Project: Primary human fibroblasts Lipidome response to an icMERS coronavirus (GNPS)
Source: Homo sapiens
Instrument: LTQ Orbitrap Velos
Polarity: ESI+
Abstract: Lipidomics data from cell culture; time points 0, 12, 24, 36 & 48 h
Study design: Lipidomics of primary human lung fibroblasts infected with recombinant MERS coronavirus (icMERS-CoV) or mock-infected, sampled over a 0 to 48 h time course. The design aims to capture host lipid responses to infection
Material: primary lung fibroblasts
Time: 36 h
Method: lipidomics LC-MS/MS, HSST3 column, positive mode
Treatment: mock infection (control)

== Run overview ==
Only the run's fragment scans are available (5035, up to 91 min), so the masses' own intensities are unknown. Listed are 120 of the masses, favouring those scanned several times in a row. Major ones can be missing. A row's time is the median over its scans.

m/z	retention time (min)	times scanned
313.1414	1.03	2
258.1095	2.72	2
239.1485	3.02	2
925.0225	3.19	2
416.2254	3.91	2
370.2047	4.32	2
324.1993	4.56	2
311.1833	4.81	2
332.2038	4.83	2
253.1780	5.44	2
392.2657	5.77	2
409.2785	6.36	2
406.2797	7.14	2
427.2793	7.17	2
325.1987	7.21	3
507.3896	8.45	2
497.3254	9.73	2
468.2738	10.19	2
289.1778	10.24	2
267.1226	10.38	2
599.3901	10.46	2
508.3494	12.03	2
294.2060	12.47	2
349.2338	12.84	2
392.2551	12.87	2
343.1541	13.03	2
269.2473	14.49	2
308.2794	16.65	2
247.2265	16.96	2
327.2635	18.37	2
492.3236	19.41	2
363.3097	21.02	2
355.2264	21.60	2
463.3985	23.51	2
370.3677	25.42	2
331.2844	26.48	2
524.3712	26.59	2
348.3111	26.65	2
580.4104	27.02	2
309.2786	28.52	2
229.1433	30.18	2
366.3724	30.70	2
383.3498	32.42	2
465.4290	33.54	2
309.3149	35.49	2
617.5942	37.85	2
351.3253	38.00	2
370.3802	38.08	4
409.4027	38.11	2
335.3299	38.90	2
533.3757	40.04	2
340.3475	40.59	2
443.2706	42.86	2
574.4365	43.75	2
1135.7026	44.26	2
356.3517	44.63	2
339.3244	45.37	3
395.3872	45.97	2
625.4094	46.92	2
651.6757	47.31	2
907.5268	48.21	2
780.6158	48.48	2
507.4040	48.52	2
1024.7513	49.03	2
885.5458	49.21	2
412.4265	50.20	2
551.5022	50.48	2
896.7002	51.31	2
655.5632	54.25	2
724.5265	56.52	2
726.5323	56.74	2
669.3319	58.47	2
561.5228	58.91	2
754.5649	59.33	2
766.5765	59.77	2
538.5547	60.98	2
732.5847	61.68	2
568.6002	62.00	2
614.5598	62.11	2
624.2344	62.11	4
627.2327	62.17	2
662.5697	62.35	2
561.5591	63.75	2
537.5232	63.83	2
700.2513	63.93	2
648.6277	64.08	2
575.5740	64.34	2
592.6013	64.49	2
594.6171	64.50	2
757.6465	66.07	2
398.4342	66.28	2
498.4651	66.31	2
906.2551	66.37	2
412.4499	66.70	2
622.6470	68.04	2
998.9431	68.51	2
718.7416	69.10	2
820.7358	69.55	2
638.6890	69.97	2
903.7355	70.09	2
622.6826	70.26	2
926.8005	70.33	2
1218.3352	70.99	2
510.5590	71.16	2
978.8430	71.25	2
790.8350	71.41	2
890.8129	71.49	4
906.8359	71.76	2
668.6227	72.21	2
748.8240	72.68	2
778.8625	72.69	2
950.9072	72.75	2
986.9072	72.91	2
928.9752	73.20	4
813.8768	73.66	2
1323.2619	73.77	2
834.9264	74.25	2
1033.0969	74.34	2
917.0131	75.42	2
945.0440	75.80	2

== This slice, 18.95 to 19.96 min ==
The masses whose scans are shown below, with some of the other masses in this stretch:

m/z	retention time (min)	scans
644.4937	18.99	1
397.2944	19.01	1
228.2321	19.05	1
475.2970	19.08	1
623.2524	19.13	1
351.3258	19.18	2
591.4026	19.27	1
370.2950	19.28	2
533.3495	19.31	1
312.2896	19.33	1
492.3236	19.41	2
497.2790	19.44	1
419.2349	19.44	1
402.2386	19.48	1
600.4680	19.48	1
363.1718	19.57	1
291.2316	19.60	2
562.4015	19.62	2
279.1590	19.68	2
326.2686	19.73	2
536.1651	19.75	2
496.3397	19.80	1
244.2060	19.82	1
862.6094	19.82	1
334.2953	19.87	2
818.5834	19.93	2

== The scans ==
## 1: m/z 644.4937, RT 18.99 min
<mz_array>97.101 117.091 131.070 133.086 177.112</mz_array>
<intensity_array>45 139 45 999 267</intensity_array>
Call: [M+NH4]+ of C32H66O11; a weak lead is CCCCCCCCCCCCOCCOCCOCCOCCOCCOCCOCCOCCOCCOCCO or something close to it. Confidence 0.53.
Ranked candidates for C32H66O11 [M+NH4]+: 40% CCCCCCCCCCCCOCCOCCOCCOCCOCCOCCOCCOCCOCCOCCO | 60% something else
Peak formulas, by exact mass: m/z 97.101 C7H13+ | m/z 117.091 C6H13O2+ | m/z 131.070 C6H11O3+ | m/z 133.086 C6H13O3+ | m/z 177.112 C8H17O4+

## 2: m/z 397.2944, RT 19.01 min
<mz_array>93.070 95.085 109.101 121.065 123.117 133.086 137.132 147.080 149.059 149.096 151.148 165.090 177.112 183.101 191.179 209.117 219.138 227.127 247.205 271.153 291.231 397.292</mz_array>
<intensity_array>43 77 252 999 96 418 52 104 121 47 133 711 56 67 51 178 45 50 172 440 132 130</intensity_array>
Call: [M+H]+ of C23H40O5; a weak lead is nonoxynol 4, CCCCCCCCCc1ccc(OCCOCCOCCOCCO)cc1 or something close to it. Confidence 0.51.
Peak formulas, by exact mass: m/z 93.070 C7H9+ | m/z 95.085 C7H11+ | m/z 109.101 C8H13+ | m/z 121.065 C8H9O+ | m/z 123.117 C9H15+ | m/z 137.132 C10H17+ | m/z 147.080 C10H11O+ | m/z 149.059 C9H9O2+ | m/z 149.096 C10H13O+ | m/z 151.148 C11H19+ | m/z 165.090 C10H13O2+ | m/z 183.101 C10H15O3+ | m/z 191.179 C14H23+ | m/z 209.117 C12H17O3+ | m/z 227.127 C12H19O4+ | m/z 247.205 C17H27O+ | m/z 271.153 C14H23O5+ | m/z 291.231 C19H31O2+ | m/z 397.292 precursor

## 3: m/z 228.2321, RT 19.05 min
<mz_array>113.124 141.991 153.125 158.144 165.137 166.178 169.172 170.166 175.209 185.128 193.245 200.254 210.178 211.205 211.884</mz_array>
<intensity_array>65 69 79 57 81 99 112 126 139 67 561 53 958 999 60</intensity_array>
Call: Best ion formula, uncertain: C14H30NO+.

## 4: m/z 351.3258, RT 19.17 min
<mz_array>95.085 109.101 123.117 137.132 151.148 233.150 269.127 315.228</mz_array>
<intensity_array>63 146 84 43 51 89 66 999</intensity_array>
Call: Best ion formula, uncertain: C23H43O2+. A better scan would help confirm this.

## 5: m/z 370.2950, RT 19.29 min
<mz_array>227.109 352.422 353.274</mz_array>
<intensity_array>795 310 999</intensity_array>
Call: Best ion formula, uncertain: C21H40NO4+. A better scan would help confirm this. Much of the strong signal is not assigned to this ion.

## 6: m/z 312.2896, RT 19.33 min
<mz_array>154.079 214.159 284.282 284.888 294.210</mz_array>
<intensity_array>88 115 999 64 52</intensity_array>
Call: Best ion formula, uncertain: C19H38NO2+. Much of the strong signal is not assigned to this ion.

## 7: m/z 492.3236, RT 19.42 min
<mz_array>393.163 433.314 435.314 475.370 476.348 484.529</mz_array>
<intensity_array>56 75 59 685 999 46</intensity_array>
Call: Best ion formula, uncertain: C28H47NO4P+. A better scan would help confirm this. Much of the strong signal is not assigned to this ion.

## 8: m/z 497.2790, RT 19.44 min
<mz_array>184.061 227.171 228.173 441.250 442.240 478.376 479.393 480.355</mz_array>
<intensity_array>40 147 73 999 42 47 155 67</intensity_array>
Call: Likely formula C28H43O4P ([M+Na]+, ion C28H43NaO4P+). This ion alone may not settle the call. Confidence 0.70.
Peak formulas, by exact mass: m/z 441.250 C25H39NaO3P+

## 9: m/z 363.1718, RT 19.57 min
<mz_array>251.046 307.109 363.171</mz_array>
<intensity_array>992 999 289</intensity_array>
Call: Best ion formula, uncertain: C20H28O4P+. Confidence 0.54. Class: Organic phosphoric acids and derivatives.
Ranked candidates for C20H27O4P [M+H]+: 23% bis(4-tert-butylphenyl) hydrogen phosphate, CC(C)(C)c1ccc(OP(=O)(O)Oc2ccc(C(C)(C)C)cc2)cc1 | 8% bis(2-tert-butylphenyl) hydrogen phosphate, CC(C)(C)c1ccccc1OP(=O)(O)Oc1ccccc1C(C)(C)C | 69% something else
Peak formulas, by exact mass: m/z 251.046 C12H12O4P+ | m/z 307.109 C16H20O4P+ | m/z 363.171 precursor

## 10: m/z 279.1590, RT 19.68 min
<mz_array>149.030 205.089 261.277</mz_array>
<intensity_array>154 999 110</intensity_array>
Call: The ion is C16H23O4+. A better scan would help confirm this. Much of the strong signal is not assigned to this ion.

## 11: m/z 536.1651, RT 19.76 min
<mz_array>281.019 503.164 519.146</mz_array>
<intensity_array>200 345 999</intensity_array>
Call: Reads as siloxane background ion. A better scan would help confirm this. Confidence 0.93.

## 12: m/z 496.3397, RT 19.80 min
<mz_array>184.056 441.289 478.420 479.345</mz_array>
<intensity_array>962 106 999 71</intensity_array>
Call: Best ion formula, uncertain: C24H51NO7P+. A better scan would help confirm this. Much of the strong signal is not assigned to this ion.

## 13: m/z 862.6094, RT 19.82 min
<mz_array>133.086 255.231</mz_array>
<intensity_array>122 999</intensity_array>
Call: [M+NH4]+ of C42H84O16; a weak lead is CCCCCCCCCCCCCC(=O)OCCOCCOCCOCCOCCOCCOCCOCCOCCOCCOCCOCCOCCOCCO or something close to it. Confidence 0.52.
Ranked candidates for C42H84O16 [M+NH4]+: 48% CCCCCCCCCCCCCC(=O)OCCOCCOCCOCCOCCOCCOCCOCCOCCOCCOCCOCCOCCOCCO | 52% something else
Peak formulas, by exact mass: m/z 133.086 C6H13O3+ | m/z 255.231 C16H31O2+

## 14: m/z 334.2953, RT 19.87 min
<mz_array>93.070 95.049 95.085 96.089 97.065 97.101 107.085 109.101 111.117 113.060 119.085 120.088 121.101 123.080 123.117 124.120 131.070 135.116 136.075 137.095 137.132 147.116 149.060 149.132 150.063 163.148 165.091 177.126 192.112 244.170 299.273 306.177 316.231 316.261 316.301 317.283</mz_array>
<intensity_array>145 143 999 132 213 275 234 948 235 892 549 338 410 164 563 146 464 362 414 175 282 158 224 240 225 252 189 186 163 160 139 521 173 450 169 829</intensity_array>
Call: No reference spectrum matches. Formula candidates: C18H40NO4+ 0.38. Small ions: 123.117 C9H15+, 121.101 C9H13+, 119.085 C9H11+, 111.117 C8H15+, 109.101 C8H13+, 107.085 C8H11+, 97.101 C7H13+, 95.085 C7H11+, 95.049 C6H7O+, 93.070 C7H9+.

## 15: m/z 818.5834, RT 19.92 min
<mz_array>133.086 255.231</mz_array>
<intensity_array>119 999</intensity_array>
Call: [M+NH4]+ of C40H80O15; a weak lead is CCCCCCCCCCCCCC(=O)OCCOCCOCCOCCOCCOCCOCCOCCOCCOCCOCCOCCOCCO or something close to it. Confidence 0.52.
Ranked candidates for C40H80O15 [M+NH4]+: 45% CCCCCCCCCCCCCC(=O)OCCOCCOCCOCCOCCOCCOCCOCCOCCOCCOCCOCCOCCO | 55% something else
Peak formulas, by exact mass: m/z 133.086 C6H13O3+ | m/z 255.231 C16H31O2+

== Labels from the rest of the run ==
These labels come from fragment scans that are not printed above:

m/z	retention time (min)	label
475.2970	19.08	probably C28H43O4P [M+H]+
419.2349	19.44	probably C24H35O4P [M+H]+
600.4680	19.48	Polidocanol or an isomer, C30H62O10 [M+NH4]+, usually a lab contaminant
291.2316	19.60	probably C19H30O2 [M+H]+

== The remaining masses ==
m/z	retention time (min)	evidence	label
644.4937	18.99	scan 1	tentatively CCCCCCCCCCCCOCCOCCOCCOCCOCCOCCOCCOCCOCCOCCO or an isomer, C32H66O11 [M+NH4]+, usually a lab contaminant
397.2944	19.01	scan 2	tentatively nonoxynol 4 or an isomer, C23H40O5 [M+H]+, usually a lab contaminant
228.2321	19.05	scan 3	tentatively C14H30NO+
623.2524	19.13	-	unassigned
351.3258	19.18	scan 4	tentatively C23H43O2+
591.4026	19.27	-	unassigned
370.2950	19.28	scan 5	tentatively C21H40NO4+ (the spectrum may be mixed)
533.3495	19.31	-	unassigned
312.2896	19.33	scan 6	tentatively C19H38NO2+ (the spectrum may be mixed)
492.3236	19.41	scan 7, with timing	probably [M+NH4]+ of the molecule that gives 497.2790 (C28H43O4P)
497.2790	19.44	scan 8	probably C28H43O4P [M+Na]+
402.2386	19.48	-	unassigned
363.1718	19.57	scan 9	tentatively C20H28O4P+
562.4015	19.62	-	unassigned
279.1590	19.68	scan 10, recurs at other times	probably C16H23O4+ (the spectrum may be mixed) (perhaps background, or a peak's tail)
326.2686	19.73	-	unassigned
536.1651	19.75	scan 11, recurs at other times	probably a siloxane background ion (perhaps background, or a peak's tail)
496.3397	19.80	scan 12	tentatively C24H51NO7P+ (the spectrum may be mixed)
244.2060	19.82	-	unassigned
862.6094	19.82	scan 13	tentatively CCCCCCCCCCCCCC(=O)OCCOCCOCCOCCOCCOCCOCCOCCOCCOCCOCCOCCOCCOCCO or an isomer, C42H84O16 [M+NH4]+, usually a lab contaminant
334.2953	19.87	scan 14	unassigned
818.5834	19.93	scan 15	tentatively CCCCCCCCCCCCCC(=O)OCCOCCOCCOCCOCCOCCOCCOCCOCCOCCOCCOCCOCCO or an isomer, C40H80O15 [M+NH4]+, usually a lab contaminant

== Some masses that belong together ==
- At 19.44 min, 2 masses probably come from one molecule, C28H43O4P: 497.2790 [M+Na]+ and 492.3236 [M+NH4]+.